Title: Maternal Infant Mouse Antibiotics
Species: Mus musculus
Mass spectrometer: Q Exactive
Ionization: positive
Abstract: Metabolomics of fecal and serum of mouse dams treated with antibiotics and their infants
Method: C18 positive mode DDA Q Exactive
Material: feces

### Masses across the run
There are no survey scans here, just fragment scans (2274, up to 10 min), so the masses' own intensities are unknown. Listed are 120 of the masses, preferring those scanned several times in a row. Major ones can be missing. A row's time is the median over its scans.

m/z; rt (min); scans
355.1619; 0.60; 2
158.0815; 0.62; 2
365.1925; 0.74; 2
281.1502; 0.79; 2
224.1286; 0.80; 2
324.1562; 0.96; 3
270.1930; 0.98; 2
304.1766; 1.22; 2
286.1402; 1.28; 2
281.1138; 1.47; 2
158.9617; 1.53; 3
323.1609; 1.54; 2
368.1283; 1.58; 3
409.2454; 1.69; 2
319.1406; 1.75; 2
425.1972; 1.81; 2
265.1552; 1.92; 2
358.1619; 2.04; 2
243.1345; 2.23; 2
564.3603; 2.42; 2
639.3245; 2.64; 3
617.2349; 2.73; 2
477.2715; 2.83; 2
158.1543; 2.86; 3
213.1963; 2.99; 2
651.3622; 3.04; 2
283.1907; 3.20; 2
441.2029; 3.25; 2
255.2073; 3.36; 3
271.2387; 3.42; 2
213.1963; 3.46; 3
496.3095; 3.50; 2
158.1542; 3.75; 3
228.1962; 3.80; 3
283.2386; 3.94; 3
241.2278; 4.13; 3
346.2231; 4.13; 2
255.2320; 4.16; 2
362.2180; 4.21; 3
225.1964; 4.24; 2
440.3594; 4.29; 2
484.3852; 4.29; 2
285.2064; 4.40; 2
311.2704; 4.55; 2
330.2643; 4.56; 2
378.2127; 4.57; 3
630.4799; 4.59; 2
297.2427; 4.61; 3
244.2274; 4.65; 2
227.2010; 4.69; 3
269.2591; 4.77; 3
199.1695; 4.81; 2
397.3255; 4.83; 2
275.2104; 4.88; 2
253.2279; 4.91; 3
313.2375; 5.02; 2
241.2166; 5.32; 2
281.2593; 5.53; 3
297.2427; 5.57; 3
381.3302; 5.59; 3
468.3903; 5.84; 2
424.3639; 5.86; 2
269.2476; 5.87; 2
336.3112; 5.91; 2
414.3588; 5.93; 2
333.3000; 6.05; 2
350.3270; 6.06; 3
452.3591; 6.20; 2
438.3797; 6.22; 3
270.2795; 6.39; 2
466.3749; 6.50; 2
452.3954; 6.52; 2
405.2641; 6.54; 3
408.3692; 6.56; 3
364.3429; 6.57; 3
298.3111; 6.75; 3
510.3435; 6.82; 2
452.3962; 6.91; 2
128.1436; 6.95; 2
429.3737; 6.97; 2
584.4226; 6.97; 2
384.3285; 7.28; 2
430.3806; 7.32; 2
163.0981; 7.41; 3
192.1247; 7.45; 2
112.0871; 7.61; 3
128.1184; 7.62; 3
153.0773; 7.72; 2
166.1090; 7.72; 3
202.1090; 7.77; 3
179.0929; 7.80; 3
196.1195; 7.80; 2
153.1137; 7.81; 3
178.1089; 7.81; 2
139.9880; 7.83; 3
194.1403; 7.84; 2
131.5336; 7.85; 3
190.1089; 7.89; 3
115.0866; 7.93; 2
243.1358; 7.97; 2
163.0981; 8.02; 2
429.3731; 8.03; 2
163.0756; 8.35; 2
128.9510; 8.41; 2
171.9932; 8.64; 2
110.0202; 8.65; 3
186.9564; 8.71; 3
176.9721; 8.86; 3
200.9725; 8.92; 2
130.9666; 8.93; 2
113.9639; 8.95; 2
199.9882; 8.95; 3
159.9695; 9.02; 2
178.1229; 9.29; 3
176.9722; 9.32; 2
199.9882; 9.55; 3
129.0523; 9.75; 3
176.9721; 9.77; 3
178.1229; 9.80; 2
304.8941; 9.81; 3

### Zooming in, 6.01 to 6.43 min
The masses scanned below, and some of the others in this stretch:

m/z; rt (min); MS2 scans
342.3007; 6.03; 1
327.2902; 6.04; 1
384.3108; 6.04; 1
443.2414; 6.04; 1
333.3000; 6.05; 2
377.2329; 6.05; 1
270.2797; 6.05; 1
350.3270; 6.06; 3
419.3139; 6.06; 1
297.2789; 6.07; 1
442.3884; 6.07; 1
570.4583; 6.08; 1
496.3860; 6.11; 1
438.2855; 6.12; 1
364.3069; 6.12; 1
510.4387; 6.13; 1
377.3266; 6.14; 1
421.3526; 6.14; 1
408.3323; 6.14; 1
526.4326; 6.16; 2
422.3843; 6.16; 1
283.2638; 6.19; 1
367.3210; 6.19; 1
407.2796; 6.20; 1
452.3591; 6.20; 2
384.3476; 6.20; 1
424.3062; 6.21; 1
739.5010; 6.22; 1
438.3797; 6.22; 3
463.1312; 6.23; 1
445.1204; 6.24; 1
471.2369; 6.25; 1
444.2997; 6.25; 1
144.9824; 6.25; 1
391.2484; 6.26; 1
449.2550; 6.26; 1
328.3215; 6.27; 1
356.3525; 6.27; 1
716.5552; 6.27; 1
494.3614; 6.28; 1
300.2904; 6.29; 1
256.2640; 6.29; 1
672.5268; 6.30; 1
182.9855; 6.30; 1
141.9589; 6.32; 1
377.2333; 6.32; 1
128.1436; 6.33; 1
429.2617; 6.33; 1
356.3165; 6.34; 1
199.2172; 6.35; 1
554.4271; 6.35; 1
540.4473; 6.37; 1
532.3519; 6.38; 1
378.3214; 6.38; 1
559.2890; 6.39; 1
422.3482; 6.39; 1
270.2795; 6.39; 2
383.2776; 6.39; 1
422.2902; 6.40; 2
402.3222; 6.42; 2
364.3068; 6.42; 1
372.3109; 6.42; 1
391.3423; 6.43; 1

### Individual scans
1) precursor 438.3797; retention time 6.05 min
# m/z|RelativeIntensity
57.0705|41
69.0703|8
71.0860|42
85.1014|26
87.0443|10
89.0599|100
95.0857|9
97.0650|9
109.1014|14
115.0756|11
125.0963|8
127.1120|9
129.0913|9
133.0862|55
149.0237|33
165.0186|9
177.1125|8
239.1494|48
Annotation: Best ion formula, uncertain: C23H52NO6+.
Peak formulas, by exact mass: 239.1494: C10H23O6+ | 129.0913: C7H13O2+ | 127.1120: C8H15O+ | 125.0963: C8H13O+ | 115.0756: C6H11O2+ | 109.1014: C8H13+ | 97.0650: C6H9O+ | 95.0857: C7H11+ | 87.0443: C4H7O2+ | 85.1014: C6H13+ | 71.0860: C5H11+ | 69.0703: C5H9+ | 57.0705: C4H9+
Candidates for C23H48O6 [M+NH4]+, with the chance of each: 2-[2-[2-[2-(2-tridecoxyethoxy)ethoxy]ethoxy]ethoxy]ethanol, CCCCCCCCCCCCCOCCOCCOCCOCCOCCO 14% | something else 86%

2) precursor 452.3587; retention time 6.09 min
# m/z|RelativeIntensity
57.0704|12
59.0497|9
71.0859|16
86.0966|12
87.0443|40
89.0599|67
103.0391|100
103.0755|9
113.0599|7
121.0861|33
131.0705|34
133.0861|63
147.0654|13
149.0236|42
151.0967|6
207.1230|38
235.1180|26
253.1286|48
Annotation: Likely formula C23H46O7 ([M+NH4]+, ion C23H50NO7+). Likely class: Carboxylic acids and derivatives.
Peak formulas, by exact mass: 253.1286: C10H21O7+ | 235.1180: C10H19O6+ | 207.1230: C9H19O5+ | 151.0967: C6H15O4+ | 147.0654: C6H11O4+ | 133.0861: C6H13O3+ | 131.0705: C6H11O3+ | 121.0861: C5H13O3+ | 113.0599: C6H9O2+ | 103.0755: C5H11O2+ | 103.0391: C4H7O3+ | 89.0599: C4H9O2+ | 87.0443: C4H7O2+ | 71.0859: C5H11+ | 59.0497: C3H7O+ | 57.0704: C4H9+

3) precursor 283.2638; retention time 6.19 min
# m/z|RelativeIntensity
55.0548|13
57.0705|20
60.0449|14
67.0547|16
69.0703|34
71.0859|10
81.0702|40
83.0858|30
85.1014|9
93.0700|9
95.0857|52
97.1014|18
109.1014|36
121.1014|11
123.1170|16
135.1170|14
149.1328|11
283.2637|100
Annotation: Ion formula C18H35O2+; adduct and structure open.
Peak formulas, by exact mass: 283.2637: C18H35O2+ precursor | 149.1328: C11H17+ | 135.1170: C10H15+ | 123.1170: C9H15+ | 121.1014: C9H13+ | 109.1014: C8H13+ | 97.1014: C7H13+ | 95.0857: C7H11+ | 93.0700: C7H9+ | 85.1014: C6H13+ | 83.0858: C6H11+ | 81.0702: C6H9+ | 71.0859: C5H11+ | 69.0703: C5H9+ | 67.0547: C5H7+ | 57.0705: C4H9+ | 55.0548: C4H7+

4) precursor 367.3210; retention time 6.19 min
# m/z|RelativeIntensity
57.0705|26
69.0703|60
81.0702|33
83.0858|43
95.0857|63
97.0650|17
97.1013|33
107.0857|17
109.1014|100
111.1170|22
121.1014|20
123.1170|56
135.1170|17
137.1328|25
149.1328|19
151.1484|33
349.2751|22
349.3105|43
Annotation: Ion formula C23H43O3+; adduct and structure open.
Peak formulas, by exact mass: 349.3105: C23H41O2+ loss of H2O | 151.1484: C11H19+ | 149.1328: C11H17+ | 137.1328: C10H17+ | 135.1170: C10H15+ | 123.1170: C9H15+ | 121.1014: C9H13+ | 111.1170: C8H15+ | 109.1014: C8H13+ | 107.0857: C8H11+ | 97.1013: C7H13+ | 97.0650: C6H9O+ | 95.0857: C7H11+ | 83.0858: C6H11+ | 81.0702: C6H9+ | 69.0703: C5H9+ | 57.0705: C4H9+

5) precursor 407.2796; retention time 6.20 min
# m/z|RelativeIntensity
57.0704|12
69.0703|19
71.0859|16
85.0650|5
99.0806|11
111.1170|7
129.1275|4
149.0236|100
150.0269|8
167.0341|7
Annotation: Ion formula C24H39O5+; adduct and structure open.
Peak formulas, by exact mass: 167.0341: C8H7O4+ | 149.0236: C8H5O3+ | 129.1275: C8H17O+ | 111.1170: C8H15+ | 99.0806: C6H11O+ | 85.0650: C5H9O+ | 71.0859: C5H11+ | 69.0703: C5H9+ | 57.0704: C4H9+

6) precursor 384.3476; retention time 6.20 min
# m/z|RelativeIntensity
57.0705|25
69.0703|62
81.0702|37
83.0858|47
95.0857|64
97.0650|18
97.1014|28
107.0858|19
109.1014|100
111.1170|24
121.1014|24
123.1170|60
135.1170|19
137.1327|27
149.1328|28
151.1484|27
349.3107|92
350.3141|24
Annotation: Likely formula C23H42O3 ([M+NH4]+, ion C23H46NO3+).
Peak formulas, by exact mass: 349.3107: C23H41O2+ loss of H2O + NH3 | 151.1484: C11H19+ | 149.1328: C11H17+ | 137.1327: C10H17+ | 135.1170: C10H15+ | 123.1170: C9H15+ | 121.1014: C9H13+ | 111.1170: C8H15+ | 109.1014: C8H13+ | 107.0858: C8H11+ | 97.1014: C7H13+ | 97.0650: C6H9O+ | 95.0857: C7H11+ | 83.0858: C6H11+ | 81.0702: C6H9+ | 69.0703: C5H9+ | 57.0705: C4H9+

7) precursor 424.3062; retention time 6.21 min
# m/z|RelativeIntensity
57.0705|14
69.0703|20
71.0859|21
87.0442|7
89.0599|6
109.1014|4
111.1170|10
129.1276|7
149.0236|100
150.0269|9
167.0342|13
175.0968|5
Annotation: Likely formula C24H38O5 ([M+NH4]+, ion C24H42NO5+). Likely class: Benzene and substituted derivatives.
Peak formulas, by exact mass: 175.0968: C8H15O4+ | 167.0342: C8H7O4+ | 149.0236: C8H5O3+ | 129.1276: C8H17O+ | 111.1170: C8H15+ | 109.1014: C8H13+ | 87.0442: C4H7O2+ | 71.0859: C5H11+ | 69.0703: C5H9+ | 57.0705: C4H9+

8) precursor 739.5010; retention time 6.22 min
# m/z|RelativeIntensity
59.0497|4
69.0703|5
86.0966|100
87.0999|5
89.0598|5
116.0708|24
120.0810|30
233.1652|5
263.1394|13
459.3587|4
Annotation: Likely formula C42H66N4O7 ([M+H]+, ion C42H67N4O7+). Likely class: Carboxylic acids and derivatives.
Peak formulas, by exact mass: 459.3587: C28H47N2O3+ | 263.1394: C14H19N2O3+ | 233.1652: C14H21N2O+ | 120.0810: C8H10N+ | 116.0708: C5H10NO2+ | 86.0966: C5H12N+ | 69.0703: C5H9+ | 59.0497: C3H7O+
Candidates for C42H66N4O7 [M+H]+, with the chance of each: CCCCCC=CCC=CCCCCCCCC(=O)NC(C(=O)NC(C(=O)NC(Cc1ccccc1)C(=O)N1CCCC1C(=O)O)C(C)CC)C(C)O (in silico) 18% | something else 82%

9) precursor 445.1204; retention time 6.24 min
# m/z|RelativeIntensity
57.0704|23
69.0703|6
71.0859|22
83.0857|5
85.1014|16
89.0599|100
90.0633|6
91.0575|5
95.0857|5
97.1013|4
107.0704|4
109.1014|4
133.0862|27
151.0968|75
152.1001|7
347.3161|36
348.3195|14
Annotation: Best ion formula, uncertain: C23H20F3N2O2S+. This ion alone may not settle the call.
Peak formulas, by exact mass: 109.1014: C8H13+ | 97.1013: C7H13+ | 95.0857: C7H11+ | 91.0575: C4H11S+ | 85.1014: C6H13+ | 83.0857: C6H11+ | 71.0859: C5H11+ | 69.0703: C5H9+ | 57.0704: C4H9+

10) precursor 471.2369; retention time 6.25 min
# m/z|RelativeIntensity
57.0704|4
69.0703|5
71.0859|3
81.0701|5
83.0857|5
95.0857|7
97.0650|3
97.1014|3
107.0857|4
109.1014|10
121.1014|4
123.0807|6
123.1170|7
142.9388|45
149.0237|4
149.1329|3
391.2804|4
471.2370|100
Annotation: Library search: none. No formula scored well. Low-mass fragments fit 149.1329 C11H17+, 123.1170 C9H15+, 123.0807 C8H11O+, 121.1014 C9H13+, 109.1014 C8H13+, 107.0857 C8H11+, 97.1014 C7H13+, 97.0650 C6H9O+, 95.0857 C7H11+, 83.0857 C6H11+, 81.0701 C6H9+, 71.0859 C5H11+, 69.0703 C5H9+, 57.0704 C4H9+.

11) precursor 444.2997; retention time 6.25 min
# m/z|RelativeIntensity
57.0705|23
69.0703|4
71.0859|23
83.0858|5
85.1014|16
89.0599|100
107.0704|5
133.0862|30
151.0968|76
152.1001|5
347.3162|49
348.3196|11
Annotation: [M+NH4]+ of C20H42O7S; probably 2-[2-(2-tetradecoxyethoxy)ethoxy]ethyl hydrogen sulfate, CCCCCCCCCCCCCCOCCOCCOCCOS(=O)(=O)O or a near isomer. Likely class: Organic sulfuric acids and derivatives.
Peak formulas, by exact mass: 347.3162: C20H43O4+ loss of H3NO3S | 151.0968: C6H15O4+ | 133.0862: C6H13O3+ | 107.0704: C4H11O3+ | 89.0599: C4H9O2+ | 85.1014: C6H13+ | 83.0858: C6H11+ | 71.0859: C5H11+ | 69.0703: C5H9+ | 57.0705: C4H9+

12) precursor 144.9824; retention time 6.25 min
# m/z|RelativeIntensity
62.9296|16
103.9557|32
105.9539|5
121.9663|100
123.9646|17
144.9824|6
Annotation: Likely inorganic or metal-containing ion.

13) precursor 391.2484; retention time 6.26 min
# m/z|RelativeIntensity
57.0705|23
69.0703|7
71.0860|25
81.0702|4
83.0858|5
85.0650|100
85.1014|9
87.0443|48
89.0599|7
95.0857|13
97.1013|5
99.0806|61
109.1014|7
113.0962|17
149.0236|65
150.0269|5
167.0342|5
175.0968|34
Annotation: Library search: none. Candidate ion formulas, none certain: C23H35O5+ 0.88. If right, neutral C23H34O5, [M+H]+. Assuming C23H35O5+: assigned ions: 175.0968 C8H15O4+, 167.0342 C8H7O4+, 149.0236 C8H5O3+, 113.0962 C7H13O+, 109.1014 C8H13+, 99.0806 C6H11O+, 97.1013 C7H13+, 95.0857 C7H11+, 87.0443 C4H7O2+, 85.1014 C6H13+, 85.0650 C5H9O+, 83.0858 C6H11+, 81.0702 C6H9+, 71.0860 C5H11+, 69.0703 C5H9+, 57.0705 C4H9+.

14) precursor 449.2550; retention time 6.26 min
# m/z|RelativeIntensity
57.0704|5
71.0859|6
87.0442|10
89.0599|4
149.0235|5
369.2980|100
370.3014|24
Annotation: Comes out with scan 11, and the two masses fit one molecule, C20H42O7S, as [M+NH4]+ there and [M+Na]+ here. [M+Na]+ of C20H42O7S; probably 2-[2-(2-tetradecoxyethoxy)ethoxy]ethyl hydrogen sulfate, CCCCCCCCCCCCCCOCCOCCOCCOS(=O)(=O)O or a near isomer. Likely class: Organic sulfuric acids and derivatives.
Peak formulas, by exact mass: 369.2980: C20H42NaO4+ loss of SO3 | 89.0599: C4H9O2+ | 87.0442: C4H7O2+ | 71.0859: C5H11+ | 57.0704: C4H9+

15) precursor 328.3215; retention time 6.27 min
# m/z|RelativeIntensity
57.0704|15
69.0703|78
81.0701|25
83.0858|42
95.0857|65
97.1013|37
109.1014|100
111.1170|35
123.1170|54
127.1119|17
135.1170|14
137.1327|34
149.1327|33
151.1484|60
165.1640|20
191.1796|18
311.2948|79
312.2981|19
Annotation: Likely formula C20H38O2 ([M+NH4]+, ion C20H42NO2+).
Peak formulas, by exact mass: 311.2948: C20H39O2+ loss of NH3 | 165.1640: C12H21+ | 151.1484: C11H19+ | 149.1327: C11H17+ | 137.1327: C10H17+ | 135.1170: C10H15+ | 127.1119: C8H15O+ | 123.1170: C9H15+ | 111.1170: C8H15+ | 109.1014: C8H13+ | 97.1013: C7H13+ | 95.0857: C7H11+ | 83.0858: C6H11+ | 81.0701: C6H9+ | 69.0703: C5H9+ | 57.0704: C4H9+

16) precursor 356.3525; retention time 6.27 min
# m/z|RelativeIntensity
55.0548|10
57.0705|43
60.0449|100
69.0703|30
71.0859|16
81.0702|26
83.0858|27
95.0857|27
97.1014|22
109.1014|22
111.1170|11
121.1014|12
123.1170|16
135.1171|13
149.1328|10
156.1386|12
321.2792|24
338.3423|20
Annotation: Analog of FA 22:1; mass difference +17.0265, +H3N. Ion formula C22H46NO2+. The link is tentative.
Peak formulas, by exact mass: 338.3423: C22H44NO+ loss of H2O | 156.1386: C9H18NO+ | 149.1328: C11H17+ | 135.1171: C10H15+ | 123.1170: C9H15+ | 121.1014: C9H13+ | 111.1170: C8H15+ | 109.1014: C8H13+ | 97.1014: C7H13+ | 95.0857: C7H11+ | 83.0858: C6H11+ | 81.0702: C6H9+ | 71.0859: C5H11+ | 69.0703: C5H9+ | 57.0705: C4H9+ | 55.0548: C4H7+

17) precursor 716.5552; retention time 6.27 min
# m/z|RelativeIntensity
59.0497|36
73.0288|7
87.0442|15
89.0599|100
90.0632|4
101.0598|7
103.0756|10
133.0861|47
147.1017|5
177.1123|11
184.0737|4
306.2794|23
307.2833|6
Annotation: Ion formula C36H78NO12+; adduct and structure open. Likely class: Organooxygen compounds.
Peak formulas, by exact mass: 306.2794: C20H36NO+ | 177.1123: C8H17O4+ | 147.1017: C7H15O3+ | 133.0861: C6H13O3+ | 103.0756: C5H11O2+ | 101.0598: C5H9O2+ | 89.0599: C4H9O2+ | 87.0442: C4H7O2+ | 73.0288: C3H5O2+ | 59.0497: C3H7O+

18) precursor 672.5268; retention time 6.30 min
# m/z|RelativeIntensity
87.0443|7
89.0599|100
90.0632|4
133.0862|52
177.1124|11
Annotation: Likely formula C34H70O11 ([M+NH4]+, ion C34H74NO11+). Likely class: Organooxygen compounds.
Peak formulas, by exact mass: 177.1124: C8H17O4+ | 133.0862: C6H13O3+ | 89.0599: C4H9O2+ | 87.0443: C4H7O2+
Candidates for C34H70O11 [M+NH4]+, with the chance of each: CCCCCCCCCCCCCCOCCOCCOCCOCCOCCOCCOCCOCCOCCOCCO 28% | CCCCCCCCCCCCC(C)OCCOCCOCCOCCOCCOCCOCCOCCOCCOCCO (in silico) 5% | something else 67%

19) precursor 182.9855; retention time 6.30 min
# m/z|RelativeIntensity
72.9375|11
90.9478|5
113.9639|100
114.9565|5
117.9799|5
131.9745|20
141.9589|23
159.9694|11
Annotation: Likely inorganic or metal-containing ion.

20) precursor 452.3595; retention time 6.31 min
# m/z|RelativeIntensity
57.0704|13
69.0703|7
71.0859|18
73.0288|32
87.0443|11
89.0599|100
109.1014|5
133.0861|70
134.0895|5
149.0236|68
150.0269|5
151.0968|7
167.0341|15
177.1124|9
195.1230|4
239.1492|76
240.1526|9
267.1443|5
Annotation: Likely formula C23H46O7 ([M+NH4]+, ion C23H50NO7+). Likely class: Carboxylic acids and derivatives.
Peak formulas, by exact mass: 267.1443: C11H23O7+ | 239.1492: C10H23O6+ | 195.1230: C8H19O5+ | 177.1124: C8H17O4+ | 151.0968: C6H15O4+ | 133.0861: C6H13O3+ | 109.1014: C8H13+ | 89.0599: C4H9O2+ | 87.0443: C4H7O2+ | 73.0288: C3H5O2+ | 71.0859: C5H11+ | 69.0703: C5H9+ | 57.0704: C4H9+
Candidates for C23H46O7 [M+NH4]+, with the chance of each: CCCCCCCCCCCCOCCOCCOCCOCCOCCOC=O (in silico) 9% | C=CCCCCCCCCCOCCOCCOCCOCCOCCOCCO 7% | something else 84%

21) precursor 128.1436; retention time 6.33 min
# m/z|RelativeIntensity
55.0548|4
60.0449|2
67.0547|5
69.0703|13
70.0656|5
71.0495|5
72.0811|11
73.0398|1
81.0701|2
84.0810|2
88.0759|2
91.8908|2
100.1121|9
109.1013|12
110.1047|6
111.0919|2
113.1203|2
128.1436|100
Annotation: Likely formula C8H17N ([M+H]+, ion C8H18N+).
Peak formulas, by exact mass: 128.1436: C8H18N+ precursor | 100.1121: C6H14N+ loss of C2H4 | 84.0810: C5H10N+ loss of C3H8 | 72.0811: C4H10N+ loss of C4H8 | 70.0656: C4H8N+ loss of C4H10 | 69.0703: C5H9+ loss of C3H9N | 67.0547: C5H7+ | 55.0548: C4H7+ loss of C4H11N

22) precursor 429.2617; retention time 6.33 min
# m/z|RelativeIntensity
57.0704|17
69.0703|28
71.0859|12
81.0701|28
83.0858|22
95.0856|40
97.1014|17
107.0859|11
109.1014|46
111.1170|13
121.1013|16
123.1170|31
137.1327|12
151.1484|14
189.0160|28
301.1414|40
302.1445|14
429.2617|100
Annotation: Likely formula C24H38O5 ([M+Na]+, ion C24H38NaO5+).
Peak formulas, by exact mass: 429.2617: C24H38NaO5+ precursor | 301.1414: C16H22NaO4+ | 189.0160: C8H6NaO4+ | 151.1484: C11H19+ | 137.1327: C10H17+ | 123.1170: C9H15+ | 121.1013: C9H13+ | 111.1170: C8H15+ | 109.1014: C8H13+ | 107.0859: C8H11+ | 97.1014: C7H13+ | 95.0856: C7H11+ | 83.0858: C6H11+ | 81.0701: C6H9+ | 71.0859: C5H11+ | 69.0703: C5H9+ | 57.0704: C4H9+

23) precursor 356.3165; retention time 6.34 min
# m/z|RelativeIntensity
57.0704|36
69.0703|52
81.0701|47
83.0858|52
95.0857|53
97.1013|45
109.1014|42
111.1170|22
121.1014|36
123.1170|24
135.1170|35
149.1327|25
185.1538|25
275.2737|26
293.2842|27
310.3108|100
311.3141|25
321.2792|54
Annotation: Likely formula C21H41NO3 ([M+H]+, ion C21H42NO3+).
Peak formulas, by exact mass: 321.2792: C21H37O2+ loss of H2O + NH3 | 310.3108: C20H40NO+ loss of CH2O2 | 293.2842: C20H37O+ loss of CH5NO2 | 275.2737: C20H35+ | 185.1538: C11H21O2+ | 149.1327: C11H17+ | 135.1170: C10H15+ | 123.1170: C9H15+ | 121.1014: C9H13+ | 111.1170: C8H15+ | 109.1014: C8H13+ | 97.1013: C7H13+ | 95.0857: C7H11+ | 83.0858: C6H11+ | 81.0701: C6H9+ | 69.0703: C5H9+ | 57.0704: C4H9+

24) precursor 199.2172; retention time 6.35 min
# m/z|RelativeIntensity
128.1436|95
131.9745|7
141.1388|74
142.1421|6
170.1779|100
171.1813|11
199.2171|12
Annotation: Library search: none. Candidate ion formulas, none certain: C12H27N2+ 0.74. If right, neutral C12H26N2, [M+H]+. Assuming C12H27N2+: fragment formulas: 141.1388 C8H17N2+, 128.1436 C8H18N+.

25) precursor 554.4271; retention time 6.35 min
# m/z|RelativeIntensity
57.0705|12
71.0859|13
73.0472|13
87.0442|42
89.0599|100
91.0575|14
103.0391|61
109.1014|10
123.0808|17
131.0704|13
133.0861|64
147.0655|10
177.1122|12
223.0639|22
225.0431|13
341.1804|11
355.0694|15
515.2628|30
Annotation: Best ion formula, uncertain: C28H60NO9+.
Peak formulas, by exact mass: 341.1804: C14H29O9+ | 177.1122: C8H17O4+ | 147.0655: C6H11O4+ | 133.0861: C6H13O3+ | 131.0704: C6H11O3+ | 123.0808: C8H11O+ | 109.1014: C8H13+ | 103.0391: C4H7O3+ | 89.0599: C4H9O2+ | 87.0442: C4H7O2+ | 71.0859: C5H11+ | 57.0705: C4H9+

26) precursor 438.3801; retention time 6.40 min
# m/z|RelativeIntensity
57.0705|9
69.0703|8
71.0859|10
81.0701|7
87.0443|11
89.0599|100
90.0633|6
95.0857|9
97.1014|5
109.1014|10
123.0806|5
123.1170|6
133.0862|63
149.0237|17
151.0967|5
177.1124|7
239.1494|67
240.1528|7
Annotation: Likely formula C23H48O6 ([M+NH4]+, ion C23H52NO6+). Likely class: Organooxygen compounds.
Peak formulas, by exact mass: 239.1494: C10H23O6+ | 151.0967: C6H15O4+ | 123.1170: C9H15+ | 123.0806: C8H11O+ | 109.1014: C8H13+ | 97.1014: C7H13+ | 95.0857: C7H11+ | 87.0443: C4H7O2+ | 81.0701: C6H9+ | 71.0859: C5H11+ | 69.0703: C5H9+ | 57.0705: C4H9+
Candidates for C23H48O6 [M+NH4]+, with the chance of each: 2-[2-[2-[2-(2-tridecoxyethoxy)ethoxy]ethoxy]ethoxy]ethanol, CCCCCCCCCCCCCOCCOCCOCCOCCOCCO 13% | CCCCCCCCCCCC(C)OCCOCCOCCOCCOCCO (in silico) 8% | CCCCCCCC(CCCCC)OCCOCCOCCOCCOCCO 3% | something else 76%

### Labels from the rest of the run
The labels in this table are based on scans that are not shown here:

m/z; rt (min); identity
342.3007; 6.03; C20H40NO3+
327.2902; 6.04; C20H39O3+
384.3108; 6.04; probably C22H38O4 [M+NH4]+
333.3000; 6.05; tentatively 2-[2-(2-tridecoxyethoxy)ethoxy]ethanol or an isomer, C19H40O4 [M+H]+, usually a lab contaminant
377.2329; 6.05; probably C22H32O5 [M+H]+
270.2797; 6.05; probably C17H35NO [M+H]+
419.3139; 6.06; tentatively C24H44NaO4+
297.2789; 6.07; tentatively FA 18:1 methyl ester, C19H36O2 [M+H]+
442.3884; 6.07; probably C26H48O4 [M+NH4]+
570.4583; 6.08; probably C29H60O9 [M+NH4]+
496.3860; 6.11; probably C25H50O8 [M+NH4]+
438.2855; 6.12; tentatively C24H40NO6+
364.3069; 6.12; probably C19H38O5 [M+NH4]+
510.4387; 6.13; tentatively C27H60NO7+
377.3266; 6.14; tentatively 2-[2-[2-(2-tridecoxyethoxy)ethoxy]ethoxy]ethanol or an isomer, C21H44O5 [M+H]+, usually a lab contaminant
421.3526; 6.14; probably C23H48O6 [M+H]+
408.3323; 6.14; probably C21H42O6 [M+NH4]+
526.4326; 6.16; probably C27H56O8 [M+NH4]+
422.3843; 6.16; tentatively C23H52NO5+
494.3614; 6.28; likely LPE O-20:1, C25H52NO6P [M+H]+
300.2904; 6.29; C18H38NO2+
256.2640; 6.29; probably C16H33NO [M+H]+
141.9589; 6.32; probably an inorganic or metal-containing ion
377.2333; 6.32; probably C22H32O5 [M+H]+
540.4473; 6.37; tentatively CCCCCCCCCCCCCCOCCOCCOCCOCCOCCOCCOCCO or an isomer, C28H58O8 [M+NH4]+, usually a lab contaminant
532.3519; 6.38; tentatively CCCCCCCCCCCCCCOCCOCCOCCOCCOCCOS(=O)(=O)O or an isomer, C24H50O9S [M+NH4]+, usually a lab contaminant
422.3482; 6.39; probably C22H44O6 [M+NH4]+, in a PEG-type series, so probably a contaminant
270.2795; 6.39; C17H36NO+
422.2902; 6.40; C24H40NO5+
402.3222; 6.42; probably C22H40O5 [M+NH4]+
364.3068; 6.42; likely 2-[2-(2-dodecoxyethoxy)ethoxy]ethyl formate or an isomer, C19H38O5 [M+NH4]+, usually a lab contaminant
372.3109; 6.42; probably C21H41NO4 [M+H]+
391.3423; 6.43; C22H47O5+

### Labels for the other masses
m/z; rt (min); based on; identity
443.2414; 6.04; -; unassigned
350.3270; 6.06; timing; probably [M+NH4]+ of the molecule that gives 333.3000 (tentatively 2-[2-(2-tridecoxyethoxy)ethoxy]ethanol or an isomer), usually a lab contaminant
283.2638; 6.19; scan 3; C18H35O2+
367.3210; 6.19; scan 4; C23H43O3+
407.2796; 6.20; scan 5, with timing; probably [M+H]+ of the molecule that gives 424.3062 (C24H38O5)
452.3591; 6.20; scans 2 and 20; probably C23H46O7 [M+NH4]+
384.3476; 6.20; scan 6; probably C23H42O3 [M+NH4]+
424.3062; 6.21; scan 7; probably C24H38O5 [M+NH4]+
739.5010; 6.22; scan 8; probably C42H66N4O7 [M+H]+
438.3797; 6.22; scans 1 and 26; probably C23H48O6 [M+NH4]+
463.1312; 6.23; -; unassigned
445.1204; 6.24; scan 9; tentatively C23H20F3N2O2S+
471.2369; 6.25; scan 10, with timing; probably [M+2Na-H]+ of the molecule that gives 444.2997 (C20H42O7S), usually a lab contaminant
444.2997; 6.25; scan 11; likely 2-[2-(2-tetradecoxyethoxy)ethoxy]ethyl hydrogen sulfate or an isomer, C20H42O7S [M+NH4]+, usually a lab contaminant
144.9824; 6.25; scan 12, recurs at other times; probably an inorganic or metal-containing ion (perhaps background, or a peak's tail)
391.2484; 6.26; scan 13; unassigned
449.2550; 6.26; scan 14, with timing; probably [M+Na]+ of the molecule that gives 444.2997 (C20H42O7S), usually a lab contaminant
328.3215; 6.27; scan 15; probably C20H38O2 [M+NH4]+
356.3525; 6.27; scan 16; C22H46NO2+
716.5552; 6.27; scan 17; C36H78NO12+
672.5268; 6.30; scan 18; probably C34H70O11 [M+NH4]+
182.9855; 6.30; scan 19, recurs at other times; probably an inorganic or metal-containing ion (perhaps background, or a peak's tail)
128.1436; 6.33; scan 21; probably C8H17N [M+H]+
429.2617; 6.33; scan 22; probably C24H38O5 [M+Na]+
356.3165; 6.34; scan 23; probably C21H41NO3 [M+H]+
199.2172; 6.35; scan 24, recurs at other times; unassigned (perhaps background, or a peak's tail)
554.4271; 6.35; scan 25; tentatively C28H60NO9+, in a PEG-type series, so probably a contaminant
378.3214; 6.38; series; probably a PEG-type polymer or detergent, one of a series 44.026 Da apart in neutral mass
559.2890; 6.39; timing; probably [M+2Na-H]+ of the molecule that gives 532.3519 (tentatively CCCCCCCCCCCCCCOCCOCCOCCOCCOCCOS(=O)(=O)O or an isomer), usually a lab contaminant
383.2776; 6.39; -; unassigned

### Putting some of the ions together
- At 6.05 min, 2 masses probably come from one molecule, tentatively 2-[2-(2-tridecoxyethoxy)ethoxy]ethanol or an isomer (C19H40O4), usually a lab contaminant: 333.3000 [M+H]+ and 350.3270 [M+NH4]+.
- At 6.21 min, 2 masses probably come from one molecule, C24H38O5: 424.3062 [M+NH4]+ and 407.2796 [M+H]+.
- At 6.25 min, 3 masses probably come from one molecule, likely 2-[2-(2-tetradecoxyethoxy)ethoxy]ethyl hydrogen sulfate or an isomer (C20H42O7S), usually a lab contaminant: 444.2997 [M+NH4]+, 449.2550 [M+Na]+ and 471.2369 [M+2Na-H]+.
- At 6.38 min, 2 masses probably come from one molecule, tentatively CCCCCCCCCCCCCCOCCOCCOCCOCCOCCOS(=O)(=O)O or an isomer (C24H50O9S), usually a lab contaminant: 532.3519 [M+NH4]+ and 559.2890 [M+2Na-H]+.